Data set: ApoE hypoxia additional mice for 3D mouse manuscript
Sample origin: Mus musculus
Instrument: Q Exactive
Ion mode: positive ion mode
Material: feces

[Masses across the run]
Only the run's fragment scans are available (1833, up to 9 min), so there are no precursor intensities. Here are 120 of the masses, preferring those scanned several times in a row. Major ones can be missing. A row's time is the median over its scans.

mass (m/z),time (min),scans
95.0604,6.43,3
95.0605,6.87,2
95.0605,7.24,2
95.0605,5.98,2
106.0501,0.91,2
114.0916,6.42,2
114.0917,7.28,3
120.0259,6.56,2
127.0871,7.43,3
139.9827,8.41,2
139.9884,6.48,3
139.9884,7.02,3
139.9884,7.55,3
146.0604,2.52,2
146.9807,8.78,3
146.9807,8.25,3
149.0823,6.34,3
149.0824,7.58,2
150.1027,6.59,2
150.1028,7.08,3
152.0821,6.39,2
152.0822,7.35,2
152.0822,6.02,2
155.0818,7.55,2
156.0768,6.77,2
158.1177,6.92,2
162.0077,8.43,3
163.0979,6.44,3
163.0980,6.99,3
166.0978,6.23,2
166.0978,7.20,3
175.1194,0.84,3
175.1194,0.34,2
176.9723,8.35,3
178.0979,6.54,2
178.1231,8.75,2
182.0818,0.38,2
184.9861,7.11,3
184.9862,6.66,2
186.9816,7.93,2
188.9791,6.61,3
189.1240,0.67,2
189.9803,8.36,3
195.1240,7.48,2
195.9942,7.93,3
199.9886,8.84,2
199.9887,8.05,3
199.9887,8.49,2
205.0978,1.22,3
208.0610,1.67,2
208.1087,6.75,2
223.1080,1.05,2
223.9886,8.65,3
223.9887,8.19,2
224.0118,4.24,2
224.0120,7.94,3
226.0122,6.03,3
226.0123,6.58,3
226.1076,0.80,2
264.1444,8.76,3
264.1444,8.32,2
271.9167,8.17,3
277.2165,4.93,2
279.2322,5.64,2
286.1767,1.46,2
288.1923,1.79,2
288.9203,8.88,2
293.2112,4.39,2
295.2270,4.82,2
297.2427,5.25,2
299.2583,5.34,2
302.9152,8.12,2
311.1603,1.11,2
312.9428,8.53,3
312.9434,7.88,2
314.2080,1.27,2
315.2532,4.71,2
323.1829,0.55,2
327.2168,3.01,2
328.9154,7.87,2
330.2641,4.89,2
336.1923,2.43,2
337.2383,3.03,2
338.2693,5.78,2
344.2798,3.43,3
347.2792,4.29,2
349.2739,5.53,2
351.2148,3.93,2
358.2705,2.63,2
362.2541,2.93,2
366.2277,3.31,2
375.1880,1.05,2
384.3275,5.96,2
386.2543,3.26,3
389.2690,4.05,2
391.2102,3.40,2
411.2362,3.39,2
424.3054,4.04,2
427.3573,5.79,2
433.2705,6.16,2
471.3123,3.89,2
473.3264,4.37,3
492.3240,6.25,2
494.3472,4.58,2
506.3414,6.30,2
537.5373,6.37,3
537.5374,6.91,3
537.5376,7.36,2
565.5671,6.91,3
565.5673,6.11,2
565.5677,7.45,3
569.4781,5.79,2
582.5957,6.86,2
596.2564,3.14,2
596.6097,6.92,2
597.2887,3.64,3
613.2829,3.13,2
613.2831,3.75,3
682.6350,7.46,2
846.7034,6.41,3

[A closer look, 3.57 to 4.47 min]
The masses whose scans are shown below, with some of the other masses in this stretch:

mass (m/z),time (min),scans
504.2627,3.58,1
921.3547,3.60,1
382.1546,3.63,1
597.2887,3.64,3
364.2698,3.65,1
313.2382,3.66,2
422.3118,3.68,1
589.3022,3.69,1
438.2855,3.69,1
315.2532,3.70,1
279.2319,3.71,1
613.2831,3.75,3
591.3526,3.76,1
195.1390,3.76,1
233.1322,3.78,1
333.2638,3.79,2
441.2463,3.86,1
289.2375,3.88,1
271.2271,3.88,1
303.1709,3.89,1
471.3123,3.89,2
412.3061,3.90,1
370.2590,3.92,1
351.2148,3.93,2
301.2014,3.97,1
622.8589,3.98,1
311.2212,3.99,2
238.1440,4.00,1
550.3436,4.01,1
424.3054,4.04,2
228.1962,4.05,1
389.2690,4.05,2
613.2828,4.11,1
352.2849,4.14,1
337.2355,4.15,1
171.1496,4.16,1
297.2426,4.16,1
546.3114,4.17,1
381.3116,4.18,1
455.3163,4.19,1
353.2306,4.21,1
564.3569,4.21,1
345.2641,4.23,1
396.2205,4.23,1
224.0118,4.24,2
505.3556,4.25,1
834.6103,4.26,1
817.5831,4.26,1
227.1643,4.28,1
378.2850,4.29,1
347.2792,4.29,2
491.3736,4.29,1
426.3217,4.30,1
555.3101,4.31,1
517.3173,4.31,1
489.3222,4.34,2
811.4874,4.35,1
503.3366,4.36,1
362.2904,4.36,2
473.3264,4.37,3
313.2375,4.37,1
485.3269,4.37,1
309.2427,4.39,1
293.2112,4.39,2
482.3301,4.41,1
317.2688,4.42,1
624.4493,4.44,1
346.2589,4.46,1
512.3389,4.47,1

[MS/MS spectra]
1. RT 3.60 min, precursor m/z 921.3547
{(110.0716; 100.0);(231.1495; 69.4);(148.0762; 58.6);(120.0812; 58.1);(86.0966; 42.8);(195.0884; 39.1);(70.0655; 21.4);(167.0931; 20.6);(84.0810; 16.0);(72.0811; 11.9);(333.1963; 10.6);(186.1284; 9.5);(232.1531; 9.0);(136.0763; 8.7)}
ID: By mass alone: 167.0931 C7H11N4O+, 136.0763 C8H10NO+, 120.0812 C8H10N+, 110.0716 C5H8N3+, 86.0966 C5H12N+, 84.0810 C5H10N+, 72.0811 C4H10N+, 70.0655 C4H8N+. Often a marker: 120.0812 (phenylalanine immonium), 110.0716 (histidine immonium), 86.0966 (leucine or isoleucine immonium); isomers are possible. No formula scored well. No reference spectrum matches.

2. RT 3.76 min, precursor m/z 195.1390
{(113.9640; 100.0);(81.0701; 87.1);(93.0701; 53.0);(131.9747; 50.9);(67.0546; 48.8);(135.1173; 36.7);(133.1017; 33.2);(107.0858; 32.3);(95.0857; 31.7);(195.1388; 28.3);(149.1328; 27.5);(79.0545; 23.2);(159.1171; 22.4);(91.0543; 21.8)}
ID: The ion is C12H19O2+.
Peak assignments:
- 195.1388 precursor
- 159.1171 C12H15+ (loss of 2 H2O)
- 149.1328 C11H17+ (loss of CH2O2)
- 135.1173 C10H15+ (loss of C2H4O2)
- 133.1017 C10H13+ (loss of C2H6O2)
- 107.0858 C8H11+ (loss of C4H8O2)
- 95.0857 C7H11+
- 93.0701 C7H9+
- 91.0543 C7H7+
- 81.0701 C6H9+
- 79.0545 C6H7+
- 67.0546 C5H7+

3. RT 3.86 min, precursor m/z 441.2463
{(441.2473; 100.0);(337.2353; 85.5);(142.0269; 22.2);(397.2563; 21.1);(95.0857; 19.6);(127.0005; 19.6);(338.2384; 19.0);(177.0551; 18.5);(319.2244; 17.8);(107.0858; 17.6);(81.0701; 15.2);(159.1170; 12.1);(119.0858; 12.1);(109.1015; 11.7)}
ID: Neutral losses: CO2 to 397.2563. By mass alone: 159.1170 C12H15+, 119.0858 C9H11+, 109.1015 C8H13+, 107.0858 C8H11+, 95.0857 C7H11+, 81.0701 C6H9+. No formula scored well. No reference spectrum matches.

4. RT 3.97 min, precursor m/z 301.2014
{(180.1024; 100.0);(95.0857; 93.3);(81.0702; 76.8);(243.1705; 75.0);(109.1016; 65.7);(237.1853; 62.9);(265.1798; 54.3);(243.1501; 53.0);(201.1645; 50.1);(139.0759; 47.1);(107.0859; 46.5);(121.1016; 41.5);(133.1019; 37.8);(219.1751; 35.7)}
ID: Neutral losses: 2 H2O to 265.1798, CH2O2 + H2O to 237.1853. By mass alone: 139.0759 C8H11O2+, 121.1016 C9H13+, 109.1016 C8H13+, 107.0859 C8H11+, 95.0857 C7H11+, 81.0702 C6H9+. No formula scored well. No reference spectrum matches.

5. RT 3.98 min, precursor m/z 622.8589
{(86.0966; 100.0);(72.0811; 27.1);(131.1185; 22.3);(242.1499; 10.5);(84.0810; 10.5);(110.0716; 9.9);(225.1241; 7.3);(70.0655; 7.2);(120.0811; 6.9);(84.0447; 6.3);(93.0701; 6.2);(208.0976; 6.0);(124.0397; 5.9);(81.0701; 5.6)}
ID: By mass alone: 131.1185 C6H15N2O+, 124.0397 C6H6NO2+, 120.0811 C8H10N+, 110.0716 C5H8N3+, 93.0701 C7H9+, 86.0966 C5H12N+, 84.0810 C5H10N+, 84.0447 C4H6NO+, 81.0701 C6H9+, 72.0811 C4H10N+, 70.0655 C4H8N+. No formula scored well. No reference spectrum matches.

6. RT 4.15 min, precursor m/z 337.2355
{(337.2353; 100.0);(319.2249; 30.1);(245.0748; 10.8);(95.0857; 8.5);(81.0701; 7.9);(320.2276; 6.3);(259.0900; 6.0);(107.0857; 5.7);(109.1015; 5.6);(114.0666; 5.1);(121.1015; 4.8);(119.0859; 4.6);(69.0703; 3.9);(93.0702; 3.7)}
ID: Ion C18H34NaO4+, likely [M+Na]+ of C18H34O4; structure open. Another ion of the same compound would help confirm this.
Peak assignments:
- 337.2353 precursor
- 319.2249 C18H32NaO3+ (loss of H2O)
- 121.1015 C9H13+
- 119.0859 C9H11+
- 109.1015 C8H13+
- 107.0857 C8H11+
- 95.0857 C7H11+
- 93.0702 C7H9+
- 81.0701 C6H9+
- 69.0703 C5H9+

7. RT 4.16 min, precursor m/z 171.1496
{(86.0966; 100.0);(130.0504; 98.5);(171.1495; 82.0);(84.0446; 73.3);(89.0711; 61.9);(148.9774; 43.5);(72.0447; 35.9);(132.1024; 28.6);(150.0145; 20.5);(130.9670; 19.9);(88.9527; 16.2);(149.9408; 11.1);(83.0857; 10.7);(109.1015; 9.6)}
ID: Best ion formula, uncertain: C9H19N2O+.
Possible structures for C9H18N2O [M+H]+ (probability):
- 3-Cyclohexyl-1,1-dimethylurea, CN(C)C(=O)NC1CCCCC1: 0.23
- none of these: 0.77
Peak assignments:
- 171.1495 precursor
- 109.1015 C8H13+ (loss of CH6N2O)
- 89.0711 C3H9N2O+ (loss of C6H10)
- 86.0966 C5H12N+ (loss of C4H7NO)
- 84.0446 C4H6NO+ (loss of C5H13N)
- 83.0857 C6H11+ (loss of C3H8N2O)
- 72.0447 C3H6NO+ (loss of C6H13N)

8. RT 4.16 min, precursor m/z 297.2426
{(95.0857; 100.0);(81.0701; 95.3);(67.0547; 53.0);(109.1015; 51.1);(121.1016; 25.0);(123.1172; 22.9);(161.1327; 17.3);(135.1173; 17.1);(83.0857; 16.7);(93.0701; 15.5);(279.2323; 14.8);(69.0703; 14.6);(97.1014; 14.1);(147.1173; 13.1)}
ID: Appears at about the same time as scan 6, and together they fit one molecule, C18H34O4, as [M+Na]+ there and [M+H-H2O]+ here. A weak lead: FA 18:1;O2, C18H34O4, [M+H-H2O]+.
Peak assignments:
- 279.2323 C18H31O2+ (loss of H2O)
- 161.1327 C12H17+
- 147.1173 C11H15+
- 135.1173 C10H15+
- 123.1172 C9H15+
- 121.1016 C9H13+
- 109.1015 C8H13+
- 97.1014 C7H13+
- 95.0857 C7H11+
- 93.0701 C7H9+
- 83.0857 C6H11+
- 81.0701 C6H9+
- 69.0703 C5H9+
- 67.0547 C5H7+

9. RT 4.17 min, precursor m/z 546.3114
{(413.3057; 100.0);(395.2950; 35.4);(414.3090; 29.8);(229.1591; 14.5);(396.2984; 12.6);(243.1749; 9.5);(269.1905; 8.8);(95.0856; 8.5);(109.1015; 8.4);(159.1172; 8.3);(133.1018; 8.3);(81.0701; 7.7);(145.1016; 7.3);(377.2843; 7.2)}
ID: Best ion formula, uncertain: C27H48NO8S+.

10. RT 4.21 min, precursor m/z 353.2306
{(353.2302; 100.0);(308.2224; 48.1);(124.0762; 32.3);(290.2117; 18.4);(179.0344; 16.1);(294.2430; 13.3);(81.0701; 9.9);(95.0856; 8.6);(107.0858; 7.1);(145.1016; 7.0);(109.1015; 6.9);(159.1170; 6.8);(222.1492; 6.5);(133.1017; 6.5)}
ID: Best ion formula, uncertain: C18H34NaO5+. This scan alone may not settle the call.

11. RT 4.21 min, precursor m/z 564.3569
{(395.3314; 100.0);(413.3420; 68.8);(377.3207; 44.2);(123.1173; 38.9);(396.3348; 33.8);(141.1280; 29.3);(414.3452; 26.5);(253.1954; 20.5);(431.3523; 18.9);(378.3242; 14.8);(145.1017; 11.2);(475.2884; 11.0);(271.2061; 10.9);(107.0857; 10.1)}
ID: Ion C28H54NO8S+, likely [M+NH4]+ of C28H50O8S; structure open.

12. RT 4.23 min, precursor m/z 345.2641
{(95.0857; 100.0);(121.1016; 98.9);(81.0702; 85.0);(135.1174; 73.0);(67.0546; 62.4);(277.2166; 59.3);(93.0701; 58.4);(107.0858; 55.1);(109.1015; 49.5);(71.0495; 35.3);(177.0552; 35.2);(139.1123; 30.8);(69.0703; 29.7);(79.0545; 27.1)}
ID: A weak lead: FA 18:1;O3 methyl ester, C19H36O5, [M+H]+.
Peak assignments:
- 277.2166 C18H29O2+
- 139.1123 C9H15O+
- 135.1174 C10H15+
- 121.1016 C9H13+
- 109.1015 C8H13+
- 107.0858 C8H11+
- 95.0857 C7H11+
- 93.0701 C7H9+
- 81.0702 C6H9+
- 79.0545 C6H7+
- 71.0495 C4H7O+
- 69.0703 C5H9+
- 67.0546 C5H7+

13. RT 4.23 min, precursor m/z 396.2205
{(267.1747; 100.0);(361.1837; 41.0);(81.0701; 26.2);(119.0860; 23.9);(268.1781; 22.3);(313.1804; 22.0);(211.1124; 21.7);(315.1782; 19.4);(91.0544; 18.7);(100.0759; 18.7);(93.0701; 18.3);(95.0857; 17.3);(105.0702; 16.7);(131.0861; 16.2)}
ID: Best ion formula, uncertain: C21H34NO4S+.
Peak assignments:
- 361.1837 C21H29O3S+ (loss of H2O + NH3)
- 315.1782 C20H27OS+
- 313.1804 C20H25O3+
- 267.1747 C19H23O+
- 211.1124 C15H15O+
- 131.0861 C10H11+
- 119.0860 C9H11+
- 105.0702 C8H9+
- 95.0857 C7H11+
- 93.0701 C7H9+
- 91.0544 C7H7+
- 81.0701 C6H9+

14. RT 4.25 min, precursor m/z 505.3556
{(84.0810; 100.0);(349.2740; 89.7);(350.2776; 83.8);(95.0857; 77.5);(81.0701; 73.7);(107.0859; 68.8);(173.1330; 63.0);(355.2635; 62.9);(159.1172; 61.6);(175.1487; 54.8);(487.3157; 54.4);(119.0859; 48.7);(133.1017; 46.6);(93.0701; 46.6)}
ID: By mass alone: 173.1330 C13H17+, 159.1172 C12H15+, 133.1017 C10H13+, 119.0859 C9H11+, 107.0859 C8H11+, 95.0857 C7H11+, 93.0701 C7H9+, 84.0810 C5H10N+, 81.0701 C6H9+. Often a marker: 84.0810 (lysine or pipecolate immonium); isomers are possible. No formula scored well. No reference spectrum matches.

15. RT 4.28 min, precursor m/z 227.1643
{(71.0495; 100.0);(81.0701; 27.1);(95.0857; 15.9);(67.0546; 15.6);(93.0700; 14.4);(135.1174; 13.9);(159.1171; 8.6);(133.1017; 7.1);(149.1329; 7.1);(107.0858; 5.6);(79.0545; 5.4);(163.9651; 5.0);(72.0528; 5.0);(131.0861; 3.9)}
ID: The ion is C13H23O3+.
Peak assignments:
- 159.1171 C12H15+
- 149.1329 C11H17+ (loss of C2H6O3)
- 135.1174 C10H15+ (loss of C3H8O3)
- 133.1017 C10H13+
- 107.0858 C8H11+
- 95.0857 C7H11+
- 93.0700 C7H9+
- 81.0701 C6H9+
- 79.0545 C6H7+
- 71.0495 C4H7O+
- 67.0546 C5H7+

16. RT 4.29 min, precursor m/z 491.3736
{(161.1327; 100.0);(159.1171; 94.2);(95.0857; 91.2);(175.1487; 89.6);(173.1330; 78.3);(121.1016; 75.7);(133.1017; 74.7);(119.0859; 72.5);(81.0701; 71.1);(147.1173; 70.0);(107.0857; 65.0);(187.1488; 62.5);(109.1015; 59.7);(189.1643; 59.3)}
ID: The ion is C30H51O5+. Class: Prenol lipids.
Peak assignments:
- 189.1643 C14H21+
- 187.1488 C14H19+
- 175.1487 C13H19+
- 173.1330 C13H17+
- 161.1327 C12H17+
- 159.1171 C12H15+
- 147.1173 C11H15+
- 133.1017 C10H13+
- 121.1016 C9H13+
- 119.0859 C9H11+
- 109.1015 C8H13+
- 107.0857 C8H11+
- 95.0857 C7H11+
- 81.0701 C6H9+

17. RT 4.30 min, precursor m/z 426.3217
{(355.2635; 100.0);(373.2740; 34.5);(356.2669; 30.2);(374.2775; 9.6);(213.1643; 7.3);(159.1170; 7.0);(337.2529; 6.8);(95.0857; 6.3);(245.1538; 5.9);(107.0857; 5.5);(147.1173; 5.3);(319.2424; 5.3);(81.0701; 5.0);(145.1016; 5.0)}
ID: [M+NH4]+, C24H40O5, OC1CC2CC(O)CCC2(C)C2CC(O)C3(C)C(C(C)CCC(=O)O)CCC3C12, cholic acid [level 2].
Peak assignments:
- 373.2740 C24H37O3+ (loss of 2 H2O + NH3)
- 355.2635 C24H35O2+
- 337.2529 C24H33O+
- 213.1643 C16H21+
- 159.1170 C12H15+
- 147.1173 C11H15+
- 145.1016 C11H13+
- 107.0857 C8H11+
- 95.0857 C7H11+
- 81.0701 C6H9+

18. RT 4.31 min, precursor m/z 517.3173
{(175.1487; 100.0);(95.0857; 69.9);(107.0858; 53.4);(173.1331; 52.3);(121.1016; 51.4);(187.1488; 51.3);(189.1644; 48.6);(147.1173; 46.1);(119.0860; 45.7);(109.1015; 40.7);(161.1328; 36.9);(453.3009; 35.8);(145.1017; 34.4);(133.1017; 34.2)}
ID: Level 3: related to the [M+H]+ ion of ilexgeninA, CC1CCC2(C(=O)O)CCC3(C)C(=CCC4C5(C)CCC(O)C(C)(C(=O)O)C5CCC43C)C2C1(C)O, with +O -H2 (+13.9793 Da). Likely C30H44O7, observed as [M+H]+. Reads as CH2 oxidized to a carbonyl. Treat the relationship as a lead only.
Peak assignments:
- 453.3009 C29H41O4+ (loss of CH2O2 + H2O)
- 189.1644 C14H21+
- 187.1488 C14H19+
- 175.1487 C13H19+
- 173.1331 C13H17+
- 161.1328 C12H17+
- 147.1173 C11H15+
- 145.1017 C11H13+
- 133.1017 C10H13+
- 121.1016 C9H13+
- 119.0860 C9H11+
- 109.1015 C8H13+
- 107.0858 C8H11+
- 95.0857 C7H11+

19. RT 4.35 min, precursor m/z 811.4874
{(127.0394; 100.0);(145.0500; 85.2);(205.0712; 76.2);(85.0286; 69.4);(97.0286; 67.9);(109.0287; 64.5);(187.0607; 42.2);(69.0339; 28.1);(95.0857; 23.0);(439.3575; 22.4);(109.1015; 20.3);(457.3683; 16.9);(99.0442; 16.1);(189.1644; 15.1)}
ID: Ion C43H71O14+, likely [M+H]+ of C43H70O14; structure open. Class: Prenol lipids.
Peak assignments:
- 457.3683 C30H49O3+
- 439.3575 C30H47O2+
- 205.0712 C8H13O6+
- 189.1644 C14H21+
- 187.0607 C8H11O5+
- 145.0500 C6H9O4+
- 127.0394 C6H7O3+
- 109.1015 C8H13+
- 109.0287 C6H5O2+
- 99.0442 C5H7O2+
- 97.0286 C5H5O2+
- 95.0857 C7H11+
- 85.0286 C4H5O2+
- 69.0339 C4H5O+

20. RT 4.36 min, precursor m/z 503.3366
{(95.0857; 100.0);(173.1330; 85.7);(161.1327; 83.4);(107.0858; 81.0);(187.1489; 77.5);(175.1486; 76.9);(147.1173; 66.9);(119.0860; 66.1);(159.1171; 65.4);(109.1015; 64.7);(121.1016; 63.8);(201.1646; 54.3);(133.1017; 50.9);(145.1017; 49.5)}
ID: Ion C30H47O6+, likely [M+H]+ of C30H46O6; structure open.
Peak assignments:
- 201.1646 C15H21+
- 187.1489 C14H19+
- 175.1486 C13H19+
- 173.1330 C13H17+
- 161.1327 C12H17+
- 159.1171 C12H15+
- 147.1173 C11H15+
- 145.1017 C11H13+
- 133.1017 C10H13+
- 121.1016 C9H13+
- 119.0860 C9H11+
- 109.1015 C8H13+
- 107.0858 C8H11+
- 95.0857 C7H11+

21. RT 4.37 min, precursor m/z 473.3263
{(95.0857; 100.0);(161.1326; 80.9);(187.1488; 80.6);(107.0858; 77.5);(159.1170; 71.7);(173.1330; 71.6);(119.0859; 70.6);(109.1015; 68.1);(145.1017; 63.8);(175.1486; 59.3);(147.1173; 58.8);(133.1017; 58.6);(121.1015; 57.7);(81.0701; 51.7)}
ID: The ion is C29H45O5+.
Peak assignments:
- 187.1488 C14H19+
- 175.1486 C13H19+
- 173.1330 C13H17+
- 161.1326 C12H17+
- 159.1170 C12H15+
- 147.1173 C11H15+
- 145.1017 C11H13+
- 133.1017 C10H13+
- 121.1015 C9H13+
- 119.0859 C9H11+
- 109.1015 C8H13+
- 107.0858 C8H11+
- 95.0857 C7H11+
- 81.0701 C6H9+

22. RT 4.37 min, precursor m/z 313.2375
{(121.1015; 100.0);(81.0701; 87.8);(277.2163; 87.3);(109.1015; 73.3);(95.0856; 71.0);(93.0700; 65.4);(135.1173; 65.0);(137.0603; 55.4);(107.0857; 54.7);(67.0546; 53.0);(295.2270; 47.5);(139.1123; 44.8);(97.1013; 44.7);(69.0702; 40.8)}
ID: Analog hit: FA 18:2;O3 | [M+H-H2O]+ | delta +2.0157 | +H2. That gives C18H33O4+. Reads as two more hydrogens (a reduced form). Treat the relationship as a lead only.
Peak assignments:
- 295.2270 C18H31O3+ (loss of H2O)
- 277.2163 C18H29O2+ (loss of 2 H2O)
- 139.1123 C9H15O+
- 135.1173 C10H15+
- 121.1015 C9H13+
- 109.1015 C8H13+
- 107.0857 C8H11+
- 97.1013 C7H13+
- 95.0856 C7H11+
- 93.0700 C7H9+
- 81.0701 C6H9+
- 69.0702 C5H9+
- 67.0546 C5H7+

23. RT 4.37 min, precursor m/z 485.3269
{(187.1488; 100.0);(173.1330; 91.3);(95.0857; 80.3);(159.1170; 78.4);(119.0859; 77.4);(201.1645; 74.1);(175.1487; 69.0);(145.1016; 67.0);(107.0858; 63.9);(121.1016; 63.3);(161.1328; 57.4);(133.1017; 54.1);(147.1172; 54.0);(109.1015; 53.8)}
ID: Elutes with scan 20, and together they fit one molecule, C30H46O6, as [M+H]+ there and [M+H-H2O]+ here. The ion is then C30H45O5+.
Peak assignments:
- 201.1645 C15H21+
- 187.1488 C14H19+
- 175.1487 C13H19+
- 173.1330 C13H17+
- 161.1328 C12H17+
- 159.1170 C12H15+
- 147.1172 C11H15+
- 145.1016 C11H13+
- 133.1017 C10H13+
- 121.1016 C9H13+
- 119.0859 C9H11+
- 109.1015 C8H13+
- 107.0858 C8H11+
- 95.0857 C7H11+

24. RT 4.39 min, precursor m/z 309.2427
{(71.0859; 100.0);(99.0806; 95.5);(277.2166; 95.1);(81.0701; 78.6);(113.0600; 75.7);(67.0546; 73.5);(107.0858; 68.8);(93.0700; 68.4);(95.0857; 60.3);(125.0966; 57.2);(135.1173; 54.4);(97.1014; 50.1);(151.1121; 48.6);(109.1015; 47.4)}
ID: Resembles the [M+H]+ spectrum of FA 18:3;O (m/z 295.2268); the precursor differs by +CH2. So [M+H]+ of C19H32O3. Treat the relationship as a lead only.
Peak assignments:
- 277.2166 C18H29O2+ (loss of CH4O)
- 151.1121 C10H15O+
- 135.1173 C10H15+
- 125.0966 C8H13O+
- 109.1015 C8H13+
- 107.0858 C8H11+
- 99.0806 C6H11O+
- 97.1014 C7H13+
- 95.0857 C7H11+
- 93.0700 C7H9+
- 81.0701 C6H9+
- 71.0859 C5H11+
- 67.0546 C5H7+

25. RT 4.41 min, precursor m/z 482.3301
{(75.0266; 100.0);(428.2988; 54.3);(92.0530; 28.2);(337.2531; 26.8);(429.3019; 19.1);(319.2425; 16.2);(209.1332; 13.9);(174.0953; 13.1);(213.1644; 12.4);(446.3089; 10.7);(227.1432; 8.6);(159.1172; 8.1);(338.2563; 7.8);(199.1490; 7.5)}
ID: Ion C27H48NO4S+, likely [M+H]+ of C27H47NO4S; structure open.
Possible structures for C27H47NO4S [M+H]+ (probability):
- CSCCNC(=O)CCC(C)C1CCC2C3C(O)CC4CC(O)CCC4(C)C3CC(O)C12C: 0.45
- CSCCNC(=O)CCC(C)C1CCC2C3C(O)C(O)C4CC(O)CCC4(C)C3CCC12C: 0.14
- CSCCNC(=O)CCC(C)C1C(O)CC2C3C(O)CC4CC(O)CCC4(C)C3CCC21C (in silico): 0.03
- none of these: 0.38
Peak assignments:
- 446.3089 C27H44NO2S+ (loss of 2 H2O)
- 428.2988 C27H42NOS+ (loss of 3 H2O)
- 337.2531 C24H33O+
- 319.2425 C24H31+
- 227.1432 C16H19O+
- 213.1644 C16H21+
- 209.1332 C16H17+
- 199.1490 C15H19+
- 174.0953 C8H16NOS+
- 159.1172 C12H15+
- 92.0530 C3H10NS+
- 75.0266 C3H7S+

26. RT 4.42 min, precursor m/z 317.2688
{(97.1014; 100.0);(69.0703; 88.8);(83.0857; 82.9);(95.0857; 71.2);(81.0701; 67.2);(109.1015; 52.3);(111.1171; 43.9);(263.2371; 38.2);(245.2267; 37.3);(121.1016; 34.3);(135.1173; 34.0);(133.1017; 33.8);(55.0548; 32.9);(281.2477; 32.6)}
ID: Ion C18H37O4+, likely [M+H]+ of C18H36O4; structure open.
Peak assignments:
- 281.2477 C18H33O2+ (loss of 2 H2O)
- 263.2371 C18H31O+ (loss of 3 H2O)
- 245.2267 C18H29+
- 135.1173 C10H15+
- 133.1017 C10H13+
- 121.1016 C9H13+
- 111.1171 C8H15+
- 109.1015 C8H13+
- 97.1014 C7H13+
- 95.0857 C7H11+
- 83.0857 C6H11+
- 81.0701 C6H9+
- 69.0703 C5H9+
- 55.0548 C4H7+

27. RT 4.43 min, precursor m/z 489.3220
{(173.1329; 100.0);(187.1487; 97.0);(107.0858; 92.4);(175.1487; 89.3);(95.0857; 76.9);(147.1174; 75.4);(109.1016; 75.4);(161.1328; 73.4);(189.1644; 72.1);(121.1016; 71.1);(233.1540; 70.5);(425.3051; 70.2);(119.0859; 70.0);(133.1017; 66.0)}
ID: Ion C29H45O6+, likely [M+H]+ of C29H44O6; structure open.
Possible structures for C29H44O6 [M+H]+ (probability):
- CC1(C)CCC2(C(=O)O)CCC3=C(CCC4C3(C)CCC3C4(C)CC(O)C(O)C3(C)C(=O)O)C2C1: 0.16
- none of these: 0.84
Peak assignments:
- 425.3051 C28H41O3+ (loss of CH2O2 + H2O)
- 233.1540 C15H21O2+
- 189.1644 C14H21+
- 187.1487 C14H19+
- 175.1487 C13H19+
- 173.1329 C13H17+
- 161.1328 C12H17+
- 147.1174 C11H15+
- 133.1017 C10H13+
- 121.1016 C9H13+
- 119.0859 C9H11+
- 109.1016 C8H13+
- 107.0858 C8H11+
- 95.0857 C7H11+

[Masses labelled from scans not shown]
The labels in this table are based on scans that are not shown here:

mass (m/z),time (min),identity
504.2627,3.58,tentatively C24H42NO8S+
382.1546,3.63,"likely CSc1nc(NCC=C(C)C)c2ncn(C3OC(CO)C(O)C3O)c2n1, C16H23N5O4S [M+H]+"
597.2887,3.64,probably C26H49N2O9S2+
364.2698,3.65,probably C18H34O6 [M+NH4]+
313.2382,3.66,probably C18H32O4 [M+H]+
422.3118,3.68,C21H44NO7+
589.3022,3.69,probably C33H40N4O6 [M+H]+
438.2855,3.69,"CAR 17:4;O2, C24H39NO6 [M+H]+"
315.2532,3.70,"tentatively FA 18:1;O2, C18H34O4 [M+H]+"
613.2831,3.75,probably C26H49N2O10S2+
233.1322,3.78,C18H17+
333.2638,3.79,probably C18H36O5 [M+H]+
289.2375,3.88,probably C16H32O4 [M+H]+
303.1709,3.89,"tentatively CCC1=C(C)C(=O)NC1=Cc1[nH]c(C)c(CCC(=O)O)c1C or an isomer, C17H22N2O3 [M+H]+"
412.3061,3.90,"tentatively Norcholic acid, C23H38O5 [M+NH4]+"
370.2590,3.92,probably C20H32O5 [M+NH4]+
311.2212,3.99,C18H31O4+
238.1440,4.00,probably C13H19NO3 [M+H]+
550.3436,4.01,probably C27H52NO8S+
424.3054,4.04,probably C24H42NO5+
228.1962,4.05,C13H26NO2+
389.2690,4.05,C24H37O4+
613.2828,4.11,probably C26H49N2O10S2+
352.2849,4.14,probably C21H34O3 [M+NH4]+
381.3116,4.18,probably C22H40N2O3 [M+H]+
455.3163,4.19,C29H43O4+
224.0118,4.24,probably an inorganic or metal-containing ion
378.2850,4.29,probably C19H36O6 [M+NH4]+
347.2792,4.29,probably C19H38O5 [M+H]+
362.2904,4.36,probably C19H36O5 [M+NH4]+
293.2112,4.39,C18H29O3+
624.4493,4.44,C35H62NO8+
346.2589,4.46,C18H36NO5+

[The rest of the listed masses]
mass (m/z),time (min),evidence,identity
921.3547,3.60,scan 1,no label
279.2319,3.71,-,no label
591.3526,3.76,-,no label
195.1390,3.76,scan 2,C12H19O2+
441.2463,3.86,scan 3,no label
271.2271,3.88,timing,probably [M+H-H2O]+ of the molecule that gives 289.2375 (C16H32O4)
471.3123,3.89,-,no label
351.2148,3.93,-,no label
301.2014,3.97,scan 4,no label
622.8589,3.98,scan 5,no label
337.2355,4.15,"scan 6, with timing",probably [M+Na]+ of the molecule that gives 297.2426 (tentatively FA 18:1;O2)
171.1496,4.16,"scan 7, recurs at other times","tentatively C9H19N2O+ (perhaps background, or a peak's tail)"
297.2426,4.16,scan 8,"tentatively FA 18:1;O2, C18H34O4 [M+H-H2O]+"
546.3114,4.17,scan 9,tentatively C27H48NO8S+
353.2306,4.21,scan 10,tentatively C18H34NaO5+
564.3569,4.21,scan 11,probably C28H50O8S [M+NH4]+
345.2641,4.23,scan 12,"tentatively FA 18:1;O3 methyl ester, C19H36O5 [M+H]+"
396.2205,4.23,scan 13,tentatively C21H34NO4S+
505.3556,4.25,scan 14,no label
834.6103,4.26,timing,probably [2M+NH4]+ of the molecule that gives 426.3217 (putatively cholic acid)
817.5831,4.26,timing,probably [2M+H]+ of the molecule that gives 426.3217 (putatively cholic acid)
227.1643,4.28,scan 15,C13H23O3+
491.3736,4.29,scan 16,C30H51O5+
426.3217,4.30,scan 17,"putatively cholic acid, C24H40O5 [M+NH4]+"
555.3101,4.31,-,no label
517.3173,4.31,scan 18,probably C30H44O7 [M+H]+
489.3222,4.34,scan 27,probably C29H44O6 [M+H]+
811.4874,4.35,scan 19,probably C43H70O14 [M+H]+
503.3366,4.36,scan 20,probably C30H46O6 [M+H]+
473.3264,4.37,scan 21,C29H45O5+
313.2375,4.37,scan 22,C18H33O4+
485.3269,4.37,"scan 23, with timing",probably [M+H-H2O]+ of the molecule that gives 503.3366 (C30H46O6)
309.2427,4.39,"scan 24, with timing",probably [M+H-2H2O]+ of the molecule that gives 362.2904 (C19H36O5)
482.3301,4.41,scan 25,probably C27H47NO4S [M+H]+
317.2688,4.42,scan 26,probably C18H36O4 [M+H]+
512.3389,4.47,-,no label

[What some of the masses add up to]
- At 3.88 min, 2 masses probably come from one molecule, C16H32O4: 289.2375 [M+H]+ and 271.2271 [M+H-H2O]+.
- At 4.16 min, 2 masses probably come from one molecule, tentatively FA 18:1;O2 (C18H34O4): 297.2426 [M+H-H2O]+ and 337.2355 [M+Na]+.
- At 4.30 min, 3 masses probably come from one molecule, putatively cholic acid (C24H40O5): 426.3217 [M+NH4]+, 817.5831 [2M+H]+ and 834.6103 [2M+NH4]+.
- At 4.36 min, 2 masses probably come from one molecule, C30H46O6: 503.3366 [M+H]+ and 485.3269 [M+H-H2O]+.
- At 4.36 min, 2 masses probably come from one molecule, C19H36O5: 362.2904 [M+NH4]+ and 309.2427 [M+H-2H2O]+.